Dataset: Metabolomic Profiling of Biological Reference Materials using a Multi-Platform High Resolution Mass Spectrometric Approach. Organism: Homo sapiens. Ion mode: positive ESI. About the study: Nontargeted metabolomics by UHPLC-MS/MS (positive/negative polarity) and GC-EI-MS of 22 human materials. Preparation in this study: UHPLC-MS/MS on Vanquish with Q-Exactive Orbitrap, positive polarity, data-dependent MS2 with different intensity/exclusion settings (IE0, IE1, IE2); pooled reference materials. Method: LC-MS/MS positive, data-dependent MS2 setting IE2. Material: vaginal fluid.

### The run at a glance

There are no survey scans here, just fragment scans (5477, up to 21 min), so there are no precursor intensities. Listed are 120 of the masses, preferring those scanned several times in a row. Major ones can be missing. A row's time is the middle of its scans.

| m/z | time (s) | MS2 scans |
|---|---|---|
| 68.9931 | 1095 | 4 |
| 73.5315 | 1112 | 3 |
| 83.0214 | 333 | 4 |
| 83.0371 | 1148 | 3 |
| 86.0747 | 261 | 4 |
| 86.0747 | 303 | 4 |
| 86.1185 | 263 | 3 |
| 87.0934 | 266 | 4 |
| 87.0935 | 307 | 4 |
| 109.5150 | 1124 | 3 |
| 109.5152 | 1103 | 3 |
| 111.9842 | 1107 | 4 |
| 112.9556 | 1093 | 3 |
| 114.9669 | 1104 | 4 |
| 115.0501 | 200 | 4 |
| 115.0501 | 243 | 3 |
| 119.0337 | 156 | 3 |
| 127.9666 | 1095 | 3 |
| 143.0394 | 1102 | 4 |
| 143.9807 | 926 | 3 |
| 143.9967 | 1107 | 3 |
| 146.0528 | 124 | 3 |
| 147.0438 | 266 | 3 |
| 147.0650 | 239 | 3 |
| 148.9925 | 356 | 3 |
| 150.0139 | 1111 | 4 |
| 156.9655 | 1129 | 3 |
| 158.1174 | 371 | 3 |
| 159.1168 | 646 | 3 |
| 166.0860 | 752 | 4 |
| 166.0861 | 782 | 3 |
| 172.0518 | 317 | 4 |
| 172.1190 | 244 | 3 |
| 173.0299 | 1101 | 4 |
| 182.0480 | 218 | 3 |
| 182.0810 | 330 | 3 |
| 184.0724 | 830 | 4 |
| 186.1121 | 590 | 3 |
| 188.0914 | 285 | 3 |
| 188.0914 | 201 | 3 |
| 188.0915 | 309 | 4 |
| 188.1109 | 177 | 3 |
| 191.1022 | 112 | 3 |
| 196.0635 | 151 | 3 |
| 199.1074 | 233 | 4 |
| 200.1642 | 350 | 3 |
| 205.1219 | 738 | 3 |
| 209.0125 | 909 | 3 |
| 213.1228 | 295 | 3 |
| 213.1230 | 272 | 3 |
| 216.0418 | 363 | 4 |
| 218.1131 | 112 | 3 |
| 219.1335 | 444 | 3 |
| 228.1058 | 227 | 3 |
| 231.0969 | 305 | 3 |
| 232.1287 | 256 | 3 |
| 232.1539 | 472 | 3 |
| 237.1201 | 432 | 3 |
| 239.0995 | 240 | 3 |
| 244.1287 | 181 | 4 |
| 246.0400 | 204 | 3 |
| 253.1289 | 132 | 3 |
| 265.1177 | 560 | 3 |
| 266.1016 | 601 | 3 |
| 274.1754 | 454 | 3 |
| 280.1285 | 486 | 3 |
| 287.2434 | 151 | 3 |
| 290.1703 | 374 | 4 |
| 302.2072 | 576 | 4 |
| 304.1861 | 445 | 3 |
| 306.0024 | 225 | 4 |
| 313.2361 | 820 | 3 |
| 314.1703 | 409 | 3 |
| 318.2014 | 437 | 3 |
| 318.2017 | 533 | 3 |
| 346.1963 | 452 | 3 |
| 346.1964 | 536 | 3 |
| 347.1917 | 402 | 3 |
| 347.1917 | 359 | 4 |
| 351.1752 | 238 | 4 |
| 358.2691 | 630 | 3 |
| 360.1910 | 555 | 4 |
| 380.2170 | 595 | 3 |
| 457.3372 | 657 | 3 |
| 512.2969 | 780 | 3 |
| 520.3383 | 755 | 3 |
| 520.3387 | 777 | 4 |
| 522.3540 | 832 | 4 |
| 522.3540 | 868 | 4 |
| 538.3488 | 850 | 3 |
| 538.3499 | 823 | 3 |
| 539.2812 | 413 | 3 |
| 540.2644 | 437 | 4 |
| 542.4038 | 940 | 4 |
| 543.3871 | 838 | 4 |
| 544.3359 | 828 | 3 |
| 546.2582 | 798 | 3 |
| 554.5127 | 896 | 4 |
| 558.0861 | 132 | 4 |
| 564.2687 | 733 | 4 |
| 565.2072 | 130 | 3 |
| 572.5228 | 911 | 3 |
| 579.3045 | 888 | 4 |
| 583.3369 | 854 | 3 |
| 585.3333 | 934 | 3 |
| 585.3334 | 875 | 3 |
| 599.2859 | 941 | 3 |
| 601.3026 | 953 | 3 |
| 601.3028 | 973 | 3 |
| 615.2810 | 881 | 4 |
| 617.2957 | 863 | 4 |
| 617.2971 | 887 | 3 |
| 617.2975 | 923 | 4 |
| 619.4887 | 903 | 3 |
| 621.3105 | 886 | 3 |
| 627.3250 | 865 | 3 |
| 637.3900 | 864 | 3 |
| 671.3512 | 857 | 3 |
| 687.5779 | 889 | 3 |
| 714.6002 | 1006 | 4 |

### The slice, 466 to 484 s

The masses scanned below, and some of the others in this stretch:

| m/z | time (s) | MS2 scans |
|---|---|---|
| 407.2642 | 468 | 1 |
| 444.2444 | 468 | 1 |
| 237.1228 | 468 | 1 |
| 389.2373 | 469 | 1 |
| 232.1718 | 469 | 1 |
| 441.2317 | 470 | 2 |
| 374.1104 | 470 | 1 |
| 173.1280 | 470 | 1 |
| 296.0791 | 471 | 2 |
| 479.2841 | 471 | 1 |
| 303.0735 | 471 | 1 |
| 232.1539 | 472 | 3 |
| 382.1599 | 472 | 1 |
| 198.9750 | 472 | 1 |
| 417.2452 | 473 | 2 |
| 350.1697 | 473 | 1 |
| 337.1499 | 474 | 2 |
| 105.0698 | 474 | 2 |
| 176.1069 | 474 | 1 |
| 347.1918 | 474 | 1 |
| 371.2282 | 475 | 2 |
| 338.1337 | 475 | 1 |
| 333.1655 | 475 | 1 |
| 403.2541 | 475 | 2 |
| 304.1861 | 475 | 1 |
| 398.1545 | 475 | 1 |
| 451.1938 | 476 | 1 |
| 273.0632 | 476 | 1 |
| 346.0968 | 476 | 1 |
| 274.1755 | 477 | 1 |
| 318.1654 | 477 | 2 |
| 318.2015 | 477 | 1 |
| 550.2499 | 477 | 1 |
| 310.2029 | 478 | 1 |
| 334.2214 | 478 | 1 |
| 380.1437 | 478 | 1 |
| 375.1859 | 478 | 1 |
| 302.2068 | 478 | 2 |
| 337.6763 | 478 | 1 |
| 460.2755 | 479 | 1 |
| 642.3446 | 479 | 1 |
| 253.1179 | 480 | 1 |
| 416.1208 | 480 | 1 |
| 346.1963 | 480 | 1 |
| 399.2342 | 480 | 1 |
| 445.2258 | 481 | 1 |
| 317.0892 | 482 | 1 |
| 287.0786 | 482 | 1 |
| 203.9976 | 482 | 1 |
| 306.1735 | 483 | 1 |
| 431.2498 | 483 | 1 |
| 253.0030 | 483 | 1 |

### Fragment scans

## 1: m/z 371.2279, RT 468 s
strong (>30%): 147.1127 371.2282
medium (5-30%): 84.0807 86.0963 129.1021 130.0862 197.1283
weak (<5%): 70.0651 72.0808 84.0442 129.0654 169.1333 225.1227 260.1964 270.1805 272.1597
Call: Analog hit: PyroGlu-Pro-Lys | NCCCCC(NC(=O)C1CCCN1C(=O)C1CCC(=O)N1)C(=O)O | [M+H]+ | delta +16.0313 | +CH4. So [M+H]+ of C17H30N4O5. Treat the relationship as a lead only.
Fragment ions:
  70.0651 C4H8N+
  84.0442 C4H6NO+
  84.0807 C5H10N+
  86.0963 C5H12N+
  129.1021 C6H13N2O+
  130.0862 C6H12NO2+
  147.1127 C6H15N2O2+
  197.1283 C10H17N2O2+
  225.1227 C11H17N2O3+
  260.1964 C12H26N3O3+
  371.2282 precursor

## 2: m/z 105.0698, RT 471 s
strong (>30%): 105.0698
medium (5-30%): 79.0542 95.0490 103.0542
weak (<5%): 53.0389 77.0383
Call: Ion formula C8H9+; adduct and structure open. May be an in-source fragment.
Fragment ions:
  53.0389 C4H5+ (loss of C4H4)
  77.0383 C6H5+ (loss of C2H4)
  79.0542 C6H7+ (loss of C2H2)
  105.0698 precursor

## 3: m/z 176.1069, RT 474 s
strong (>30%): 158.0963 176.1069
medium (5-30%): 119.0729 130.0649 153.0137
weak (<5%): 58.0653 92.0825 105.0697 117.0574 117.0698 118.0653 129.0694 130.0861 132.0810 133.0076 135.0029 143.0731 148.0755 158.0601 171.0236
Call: Ion formula C11H14NO+; adduct and structure open.
Fragment ions:
  105.0697 C8H9+ (loss of C3H5NO)
  117.0698 C9H9+ (loss of C2H5NO)
  118.0653 C8H8N+ (loss of C3H6O)
  119.0729 C8H9N+•
  130.0649 C9H8N+ (loss of C2H6O)
  148.0755 C9H10NO+ (loss of C2H4)
  158.0963 C11H12N+ (loss of H2O)
  176.1069 precursor

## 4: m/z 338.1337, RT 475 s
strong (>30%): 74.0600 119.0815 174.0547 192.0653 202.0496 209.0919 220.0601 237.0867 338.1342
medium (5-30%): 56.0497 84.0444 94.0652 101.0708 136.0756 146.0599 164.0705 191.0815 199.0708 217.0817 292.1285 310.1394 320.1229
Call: Likely formula C15H19N3O6 ([M+H]+, ion C15H20N3O6+).
Chance of each structure for C15H19N3O6 [M+H]+:
  CC(O)C(N)C(=O)NC(CC(=O)c1ccccc1NC=O)C(=O)O (in silico): 19%
  something else: 81%
Fragment ions:
  56.0497 C3H6N+
  74.0600 C3H8NO+
  84.0444 C4H6NO+
  94.0652 C6H8N+
  101.0708 C4H9N2O+
  119.0815 C4H11N2O2+
  136.0756 C8H10NO+
  146.0599 C9H8NO+
  164.0705 C9H10NO2+
  174.0547 C10H8NO2+
  191.0815 C10H11N2O2+
  192.0653 C10H10NO3+
  199.0708 C8H11N2O4+
  202.0496 C11H8NO3+
  209.0919 C10H13N2O3+
  217.0817 C8H13N2O5+
  220.0601 C11H10NO4+
  237.0867 C11H13N2O4+
  292.1285 C14H18N3O4+ (loss of CH2O2)
  310.1394 C14H20N3O5+ (loss of CO)
  320.1229 C15H18N3O5+ (loss of H2O)
  338.1342 precursor

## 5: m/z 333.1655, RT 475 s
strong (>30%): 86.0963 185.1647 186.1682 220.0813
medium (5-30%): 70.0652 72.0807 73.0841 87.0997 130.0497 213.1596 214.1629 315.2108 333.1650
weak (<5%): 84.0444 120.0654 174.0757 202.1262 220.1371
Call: Ion formula probably C14H25N2O7+. This scan alone may not settle the call.
Fragment ions:
  70.0652 C4H8N+
  72.0807 C4H10N+
  86.0963 C5H12N+
  130.0497 C5H8NO3+
  174.0757 C7H12NO4+
  185.1647 C10H21N2O+
  213.1596 C11H21N2O2+
  220.0813 C8H14NO6+
  333.1650 precursor

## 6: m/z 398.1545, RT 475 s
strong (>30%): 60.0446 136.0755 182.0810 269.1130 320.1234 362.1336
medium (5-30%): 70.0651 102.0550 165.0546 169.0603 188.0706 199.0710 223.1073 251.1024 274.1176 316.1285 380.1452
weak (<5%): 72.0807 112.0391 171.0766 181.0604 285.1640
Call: Likely formula C17H23N3O8 ([M+H]+, ion C17H24N3O8+). Likely class: Polypeptides.
Chance of each structure for C17H23N3O8 [M+H]+:
  CC(=O)NC(CO)C(=O)NC(CO)C(=O)NC(Cc1ccc(O)cc1)C(=O)O (in silico): 11%
  Glu-Ser-Tyr, NC(CCC(=O)O)C(=O)NC(CO)C(=O)NC(Cc1ccc(O)cc1)C(=O)O: 7%
  something else: 82%
Fragment ions:
  60.0446 C2H6NO+
  70.0651 C4H8N+
  72.0807 C4H10N+
  102.0550 C4H8NO2+
  112.0391 C5H6NO2+
  136.0755 C8H10NO+
  165.0546 C9H9O3+
  169.0603 C7H9N2O3+
  171.0766 C7H11N2O3+
  181.0604 C8H9N2O3+
  182.0810 C9H12NO3+
  188.0706 C11H10NO2+
  199.0710 C8H11N2O4+
  223.1073 C11H15N2O3+
  251.1024 C12H15N2O4+
  269.1130 C12H17N2O5+
  274.1176 C14H16N3O3+
  316.1285 C16H18N3O4+
  320.1234 C15H18N3O5+ (loss of C2H6O3)
  362.1336 C17H20N3O6+ (loss of 2 H2O)
  380.1452 C17H22N3O7+ (loss of H2O)

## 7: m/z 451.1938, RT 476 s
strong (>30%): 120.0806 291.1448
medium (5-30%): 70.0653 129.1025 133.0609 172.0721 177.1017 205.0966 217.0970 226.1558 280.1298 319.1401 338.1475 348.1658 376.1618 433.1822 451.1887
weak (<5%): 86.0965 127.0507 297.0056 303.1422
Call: Likely formula C19H26N6O7 ([M+H]+, ion C19H27N6O7+). Likely class: Polypeptides.
Chance of each structure for C19H26N6O7 [M+H]+:
  NCC(=O)NCC(=O)NCC(=O)NC(Cc1ccccc1)C(=O)NCC(=O)NCC(=O)O: 14%
  NC(Cc1ccccc1)C(=O)NCC(=O)NCC(=O)NCC(=O)NCC(=O)NCC(=O)O: 4%
  something else: 82%
Fragment ions:
  70.0653 C4H8N+
  86.0965 C5H12N+
  120.0806 C8H10N+
  127.0507 C5H7N2O2+
  129.1025 C6H13N2O+
  133.0609 C4H9N2O3+
  172.0721 C6H10N3O3+
  177.1017 C10H13N2O+
  205.0966 C11H13N2O2+
  217.0970 C12H13N2O2+
  291.1448 C14H19N4O3+
  319.1401 C15H19N4O4+
  348.1658 C16H22N5O4+
  376.1618 C17H22N5O5+ (loss of C2H5NO2)
  433.1822 C19H25N6O6+ (loss of H2O)
  451.1887 precursor

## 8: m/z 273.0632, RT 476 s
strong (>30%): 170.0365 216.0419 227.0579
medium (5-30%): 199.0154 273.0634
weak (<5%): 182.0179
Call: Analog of Gly-Tyr (NCC(O)=NC(Cc1ccc(O)cc1)C(=O)O); mass difference +33.9610, +Cl -H. Likely C11H13ClN2O4, observed as [M+H]+. Most simply a chlorinated form, position undetermined. The link is tentative.
Fragment ions:
  170.0365 C8H9ClNO+
  199.0154 C9H8ClO3+ (loss of C2H6N2O)
  216.0419 C9H11ClNO3+ (loss of C2H3NO)
  227.0579 C10H12ClN2O2+ (loss of CH2O2)
  273.0634 precursor

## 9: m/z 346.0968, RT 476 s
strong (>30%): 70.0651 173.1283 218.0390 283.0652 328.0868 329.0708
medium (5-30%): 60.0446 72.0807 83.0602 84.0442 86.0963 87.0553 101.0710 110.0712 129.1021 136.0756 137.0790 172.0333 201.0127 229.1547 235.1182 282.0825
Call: Precursor loses NH3 to 329.0708, H2O to 328.0868. Fragments with one fitting formula: 136.0756 C8H10NO+, 129.1021 C6H13N2O+, 110.0712 C5H8N3+, 101.0710 C4H9N2O+, 87.0553 C3H7N2O+, 86.0963 C5H12N+, 84.0442 C4H6NO+, 83.0602 C4H7N2+, 72.0807 C4H10N+, 70.0651 C4H8N+, 60.0446 C2H6NO+. Often a marker: 136.0756 (tyrosine immonium), 86.0963 (leucine or isoleucine immonium), 84.0442 (glutamate or glutamine fragment); isomers are possible. Tentative formulas, best first: C9H17N5NaO8+ 0.08. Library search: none.

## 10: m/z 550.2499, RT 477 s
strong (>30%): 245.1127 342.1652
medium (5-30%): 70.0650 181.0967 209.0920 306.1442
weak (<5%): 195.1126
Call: Fragments with one fitting formula: 70.0650 C4H8N+. No formula scored well. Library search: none.

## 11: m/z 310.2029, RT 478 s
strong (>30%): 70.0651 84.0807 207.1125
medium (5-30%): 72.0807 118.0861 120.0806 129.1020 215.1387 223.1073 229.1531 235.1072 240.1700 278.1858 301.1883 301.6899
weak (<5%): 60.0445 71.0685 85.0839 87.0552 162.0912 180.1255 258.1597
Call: Fragments with one fitting formula: 120.0806 C8H10N+, 118.0861 C5H12NO2+, 84.0807 C5H10N+, 72.0807 C4H10N+, 70.0651 C4H8N+. Often a marker: 120.0806 (phenylalanine immonium), 84.0807 (lysine or pipecolate immonium), 70.0651 (proline immonium); isomers are possible. No formula scored well. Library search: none.

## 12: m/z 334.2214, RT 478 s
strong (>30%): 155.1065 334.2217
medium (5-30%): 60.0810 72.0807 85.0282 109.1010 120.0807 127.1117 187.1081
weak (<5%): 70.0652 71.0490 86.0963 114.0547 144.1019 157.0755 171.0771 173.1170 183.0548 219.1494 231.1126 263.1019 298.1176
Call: Fragments with one fitting formula: 157.0755 C10H9N2+, 155.1065 C9H15O2+, 127.1117 C8H15O+, 120.0807 C8H10N+, 109.1010 C8H13+, 86.0963 C5H12N+, 85.0282 C4H5O2+, 72.0807 C4H10N+, 71.0490 C4H7O+, 70.0652 C4H8N+, 60.0810 C3H10N+. Often a marker: 120.0807 (phenylalanine immonium), 85.0282 (the acylcarnitine marker); isomers are possible. Tentative formulas, best first: C16H32NO6+ 0.48. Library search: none.

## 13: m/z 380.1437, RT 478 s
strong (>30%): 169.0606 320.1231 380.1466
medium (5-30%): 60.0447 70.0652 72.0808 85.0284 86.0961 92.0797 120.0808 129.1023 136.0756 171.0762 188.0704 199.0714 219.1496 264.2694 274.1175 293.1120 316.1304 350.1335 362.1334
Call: Appears at about the same time as scan 6, and the two masses fit one molecule, C17H23N3O8, as [M+H]+ there and [M+H-H2O]+ here. Going by this scan only: Ion formula probably C15H23N3NaO7+. Another ion of the same compound would help confirm this.
Fragment ions:
  60.0447 C2H6NO+
  70.0652 C4H8N+
  72.0808 C4H10N+
  85.0284 C4H5O2+
  86.0961 C5H12N+
  120.0808 C8H10N+
  129.1023 C6H13N2O+
  136.0756 C8H10NO+
  169.0606 C7H9N2O3+
  171.0762 C7H11N2O3+
  188.0704 C11H10NO2+
  199.0714 C8H11N2O4+
  219.1496 C13H19N2O+
  274.1175 C14H16N3O3+
  293.1120 C14H17N2O5+
  320.1231 C15H18N3O5+
  380.1466 precursor

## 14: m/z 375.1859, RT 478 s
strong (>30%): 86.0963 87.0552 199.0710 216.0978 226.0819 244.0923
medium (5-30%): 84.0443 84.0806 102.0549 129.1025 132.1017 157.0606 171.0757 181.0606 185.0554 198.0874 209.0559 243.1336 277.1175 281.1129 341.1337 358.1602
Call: Tentatively Asn-Glu-Ile, CCC(C)C(NC(=O)C(CCC(=O)O)NC(=O)C(N)CC(N)=O)C(=O)O or a related isomer (C15H26N4O7, [M+H]+).
Chance of each structure for C15H26N4O7 [M+H]+:
  Asn-Glu-Ile, CCC(C)C(NC(=O)C(CCC(=O)O)NC(=O)C(N)CC(N)=O)C(=O)O: 34%
  Asn-Glu-Leu, CC(C)CC(NC(=O)C(CCC(=O)O)NC(=O)C(N)CC(N)=O)C(=O)O: 3%
  something else: 63%
Fragment ions:
  84.0443 C4H6NO+
  84.0806 C5H10N+
  86.0963 C5H12N+
  87.0552 C3H7N2O+
  102.0549 C4H8NO2+
  129.1025 C6H13N2O+
  132.1017 C6H14NO2+
  157.0606 C6H9N2O3+
  171.0757 C7H11N2O3+
  181.0606 C8H9N2O3+
  185.0554 C7H9N2O4+
  198.0874 C8H12N3O3+
  199.0710 C8H11N2O4+
  216.0978 C8H14N3O4+
  226.0819 C9H12N3O4+
  243.1336 C11H19N2O4+
  244.0923 C9H14N3O5+
  277.1175 C14H17N2O4+
  281.1129 C13H17N2O5+
  358.1602 C15H24N3O7+ (loss of NH3)

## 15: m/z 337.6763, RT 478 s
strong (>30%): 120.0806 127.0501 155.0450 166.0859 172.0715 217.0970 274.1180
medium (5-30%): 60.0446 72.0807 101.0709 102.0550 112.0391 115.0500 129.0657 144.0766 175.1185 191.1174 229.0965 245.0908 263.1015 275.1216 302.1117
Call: Fragments with one fitting formula: 129.0657 C5H9N2O2+, 127.0501 C5H7N2O2+, 120.0806 C8H10N+, 115.0500 C4H7N2O2+, 112.0391 C5H6NO2+, 102.0550 C4H8NO2+, 101.0709 C4H9N2O+, 72.0807 C4H10N+, 60.0446 C2H6NO+. Often a marker: 120.0806 (phenylalanine immonium); isomers are possible. No formula scored well. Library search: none.

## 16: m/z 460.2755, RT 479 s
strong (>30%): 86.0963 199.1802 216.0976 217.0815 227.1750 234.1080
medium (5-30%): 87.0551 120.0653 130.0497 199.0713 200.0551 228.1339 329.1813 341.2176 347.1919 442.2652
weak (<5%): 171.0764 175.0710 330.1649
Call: Likely formula C20H37N5O7 ([M+H]+, ion C20H38N5O7+).
Fragment ions:
  86.0963 C5H12N+
  87.0551 C3H7N2O+
  120.0653 C4H10NO3+
  130.0497 C5H8NO3+
  199.0713 C8H11N2O4+
  199.1802 C11H23N2O+
  200.0551 C8H10NO5+
  216.0976 C8H14N3O4+
  217.0815 C8H13N2O5+
  227.1750 C12H23N2O2+
  228.1339 C10H18N3O3+
  234.1080 C8H16N3O5+
  329.1813 C14H25N4O5+
  330.1649 C14H24N3O6+
  341.2176 C16H29N4O4+
  347.1919 C14H27N4O6+
  442.2652 C20H36N5O6+ (loss of H2O)

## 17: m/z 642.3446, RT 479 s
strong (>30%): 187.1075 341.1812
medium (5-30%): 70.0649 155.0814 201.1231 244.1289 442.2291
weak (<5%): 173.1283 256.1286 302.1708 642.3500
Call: Likely formula C28H47N7O10 ([M+H]+, ion C28H48N7O10+). Likely class: Polypeptides.
Chance of each structure for C28H47N7O10 [M+H]+:
  CC(NC(=O)C1CCCN1C(=O)CNC(=O)C1CCCN1C(=O)C(NC(=O)C(NC(=O)C(N)C(C)O)C(C)C)C(C)O)C(=O)O (in silico): 14%
  something else: 86%
Fragment ions:
  70.0649 C4H8N+
  155.0814 C7H11N2O2+
  187.1075 C8H15N2O3+
  201.1231 C9H17N2O3+
  244.1289 C10H18N3O4+
  302.1708 C13H24N3O5+
  442.2291 C19H32N5O7+
  642.3500 precursor

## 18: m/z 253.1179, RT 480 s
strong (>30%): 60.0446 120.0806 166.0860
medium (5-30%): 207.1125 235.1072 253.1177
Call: Tentative: Ser-phe (C12H16N2O4, [M+H]+), NC(CO)C(=O)NC(Cc1ccccc1)C(=O)O, or a close isomer. Belongs to Carboxylic acids and derivatives.
Fragment ions:
  60.0446 C2H6NO+
  120.0806 C8H10N+
  166.0860 C9H12NO2+ (loss of C3H5NO2)
  207.1125 C11H15N2O2+ (loss of CH2O2)
  235.1072 C12H15N2O3+ (loss of H2O)
  253.1177 precursor

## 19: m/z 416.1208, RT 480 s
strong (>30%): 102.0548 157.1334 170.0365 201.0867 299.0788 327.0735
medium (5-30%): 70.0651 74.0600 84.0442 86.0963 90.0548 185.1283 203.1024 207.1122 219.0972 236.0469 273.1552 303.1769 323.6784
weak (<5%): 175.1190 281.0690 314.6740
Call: Likely formula C17H22ClN3O7 ([M+H]+, ion C17H23ClN3O7+).
Chance of each structure for C17H22ClN3O7 [M+H]+:
  CC(NC(=O)C(CCC(=O)O)NC(=O)C(N)Cc1ccc(O)c(Cl)c1)C(=O)O (in silico): 8%
  CC(NC(=O)C(Cc1ccc(O)c(Cl)c1)NC(=O)C(N)CCC(=O)O)C(=O)O (in silico): 7%
  something else: 85%
Fragment ions:
  70.0651 C4H8N+
  74.0600 C3H8NO+
  84.0442 C4H6NO+
  86.0963 C5H12N+
  90.0548 C3H8NO2+
  102.0548 C4H8NO2+
  157.1334 C8H17N2O+
  170.0365 C8H9ClNO+
  185.1283 C9H17N2O2+
  201.0867 C8H13N2O4+
  203.1024 C8H15N2O4+
  207.1122 C11H15N2O2+
  219.0972 C8H15N2O5+
  236.0469 C12H11ClNO2+
  281.0690 C13H14ClN2O3+
  299.0788 C13H16ClN2O4+
  327.0735 C14H16ClN2O5+ (loss of C3H7NO2)

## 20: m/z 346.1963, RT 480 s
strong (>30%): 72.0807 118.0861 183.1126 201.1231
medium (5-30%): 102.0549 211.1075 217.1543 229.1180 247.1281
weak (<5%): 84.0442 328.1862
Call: Tentatively Glu-Val-Val, CC(C)C(NC(=O)C(NC(=O)C(N)CCC(=O)O)C(C)C)C(=O)O or a related isomer (C15H27N3O6, [M+H]+). Likely class: Polypeptides.
Fragment ions:
  72.0807 C4H10N+
  84.0442 C4H6NO+
  102.0549 C4H8NO2+
  118.0861 C5H12NO2+
  183.1126 C9H15N2O2+
  201.1231 C9H17N2O3+
  211.1075 C10H15N2O3+
  217.1543 C10H21N2O3+
  229.1180 C10H17N2O4+
  247.1281 C10H19N2O5+ (loss of C5H9NO)

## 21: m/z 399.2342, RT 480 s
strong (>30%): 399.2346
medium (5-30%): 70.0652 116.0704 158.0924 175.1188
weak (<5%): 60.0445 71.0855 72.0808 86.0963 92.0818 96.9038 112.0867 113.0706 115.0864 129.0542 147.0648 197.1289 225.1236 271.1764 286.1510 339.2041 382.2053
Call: Likely formula C17H30N6O5 ([M+H]+, ion C17H31N6O5+).
Chance of each structure for C17H30N6O5 [M+H]+:
  CC(C)CC(NC(=O)C1CCC(=O)N1)C(=O)NC(CCCN=C(N)N)C(=O)O: 45%
  Pyroglutamylisoleucylarginine, CCC(C)C(NC(=O)C1CCC(=O)N1)C(=O)NC(CCCN=C(N)N)C(=O)O: 12%
  something else: 43%
Fragment ions:
  60.0445 C2H6NO+
  70.0652 C4H8N+
  71.0855 C5H11+
  72.0808 C4H10N+
  86.0963 C5H12N+
  112.0867 C5H10N3+
  113.0706 C5H9N2O+
  115.0864 C5H11N2O+
  116.0704 C5H10NO2+
  129.0542 C6H9O3+
  147.0648 C6H11O4+
  158.0924 C6H12N3O2+
  175.1188 C6H15N4O2+
  197.1289 C10H17N2O2+
  225.1236 C11H17N2O3+
  271.1764 C12H23N4O3+
  286.1510 C11H20N5O4+
  399.2346 precursor

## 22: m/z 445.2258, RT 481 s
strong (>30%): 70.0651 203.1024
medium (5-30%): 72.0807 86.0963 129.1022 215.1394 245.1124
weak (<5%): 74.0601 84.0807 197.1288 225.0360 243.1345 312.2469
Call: Likely formula C19H32N4O8 ([M+H]+, ion C19H33N4O8+).
Fragment ions:
  70.0651 C4H8N+
  72.0807 C4H10N+
  86.0963 C5H12N+
  129.1022 C6H13N2O+
  203.1024 C8H15N2O4+
  215.1394 C10H19N2O3+
  245.1124 C10H17N2O5+

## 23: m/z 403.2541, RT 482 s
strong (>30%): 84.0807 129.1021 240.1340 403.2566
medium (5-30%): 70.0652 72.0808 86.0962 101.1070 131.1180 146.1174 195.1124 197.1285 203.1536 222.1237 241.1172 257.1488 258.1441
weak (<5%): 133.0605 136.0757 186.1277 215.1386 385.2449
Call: Likely formula C18H34N4O6 ([M+H]+, ion C18H35N4O6+). Likely class: Polypeptides.
Fragment ions:
  70.0652 C4H8N+
  72.0808 C4H10N+
  84.0807 C5H10N+
  86.0962 C5H12N+
  101.1070 C5H13N2+
  129.1021 C6H13N2O+
  131.1180 C6H15N2O+
  146.1174 C7H16NO2+
  195.1124 C10H15N2O2+
  197.1285 C10H17N2O2+
  203.1536 C13H19N2+
  215.1386 C10H19N2O3+
  240.1340 C11H18N3O3+
  241.1172 C11H17N2O4+
  257.1488 C12H21N2O4+
  258.1441 C11H20N3O4+
  403.2566 precursor

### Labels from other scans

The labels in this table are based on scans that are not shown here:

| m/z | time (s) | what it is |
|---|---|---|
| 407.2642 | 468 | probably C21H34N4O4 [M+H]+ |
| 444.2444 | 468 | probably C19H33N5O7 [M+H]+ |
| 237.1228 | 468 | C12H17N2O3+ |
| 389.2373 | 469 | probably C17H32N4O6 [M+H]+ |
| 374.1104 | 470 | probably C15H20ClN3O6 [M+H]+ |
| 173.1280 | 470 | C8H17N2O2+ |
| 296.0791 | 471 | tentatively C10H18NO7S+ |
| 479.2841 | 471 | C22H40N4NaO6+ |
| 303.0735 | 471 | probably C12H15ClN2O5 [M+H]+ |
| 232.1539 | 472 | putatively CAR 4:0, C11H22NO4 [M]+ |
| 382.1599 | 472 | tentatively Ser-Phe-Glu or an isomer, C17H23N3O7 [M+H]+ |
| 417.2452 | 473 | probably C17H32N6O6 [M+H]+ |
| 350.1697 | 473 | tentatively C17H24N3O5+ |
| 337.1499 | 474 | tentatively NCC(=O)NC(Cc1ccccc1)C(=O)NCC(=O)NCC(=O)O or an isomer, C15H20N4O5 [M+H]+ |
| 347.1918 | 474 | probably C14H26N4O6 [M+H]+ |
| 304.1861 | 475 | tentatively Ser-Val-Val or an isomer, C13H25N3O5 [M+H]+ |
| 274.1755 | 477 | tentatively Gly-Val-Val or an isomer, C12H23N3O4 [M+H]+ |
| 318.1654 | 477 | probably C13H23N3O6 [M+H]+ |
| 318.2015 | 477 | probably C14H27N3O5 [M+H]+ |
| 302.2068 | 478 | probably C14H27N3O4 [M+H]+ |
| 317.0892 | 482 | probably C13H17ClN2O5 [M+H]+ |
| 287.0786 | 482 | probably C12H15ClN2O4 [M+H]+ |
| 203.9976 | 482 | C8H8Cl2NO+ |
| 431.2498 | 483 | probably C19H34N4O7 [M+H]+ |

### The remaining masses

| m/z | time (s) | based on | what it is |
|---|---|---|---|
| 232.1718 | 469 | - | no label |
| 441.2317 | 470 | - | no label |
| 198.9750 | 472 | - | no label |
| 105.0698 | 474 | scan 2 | C8H9+ |
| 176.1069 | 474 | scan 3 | C11H14NO+ |
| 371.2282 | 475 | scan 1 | probably C17H30N4O5 [M+H]+ |
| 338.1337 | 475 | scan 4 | probably C15H19N3O6 [M+H]+ |
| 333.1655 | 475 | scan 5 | tentatively C14H25N2O7+ |
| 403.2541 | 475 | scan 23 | probably C18H34N4O6 [M+H]+ |
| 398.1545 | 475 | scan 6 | probably C17H23N3O8 [M+H]+ |
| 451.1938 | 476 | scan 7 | probably C19H26N6O7 [M+H]+ |
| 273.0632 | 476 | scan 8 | probably C11H13ClN2O4 [M+H]+ |
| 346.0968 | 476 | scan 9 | no label |
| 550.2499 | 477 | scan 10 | no label |
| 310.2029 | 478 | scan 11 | no label |
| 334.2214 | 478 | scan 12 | no label |
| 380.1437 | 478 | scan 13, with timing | tentatively C15H23N3NaO7+, though it may just be [M+H-H2O]+ of the molecule that gives 398.1545 (C17H23N3O8) |
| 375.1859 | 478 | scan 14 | tentatively Asn-Glu-Ile or an isomer, C15H26N4O7 [M+H]+ |
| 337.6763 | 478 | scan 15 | no label |
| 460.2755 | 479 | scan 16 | probably C20H37N5O7 [M+H]+ |
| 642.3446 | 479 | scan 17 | probably C28H47N7O10 [M+H]+ |
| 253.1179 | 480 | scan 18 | tentatively Ser-phe or an isomer, C12H16N2O4 [M+H]+ |
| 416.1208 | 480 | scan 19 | probably C17H22ClN3O7 [M+H]+ |
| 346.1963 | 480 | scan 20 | tentatively Glu-Val-Val or an isomer, C15H27N3O6 [M+H]+ |
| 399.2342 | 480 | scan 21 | probably C17H30N6O5 [M+H]+ |
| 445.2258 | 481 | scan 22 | probably C19H32N4O8 [M+H]+ |
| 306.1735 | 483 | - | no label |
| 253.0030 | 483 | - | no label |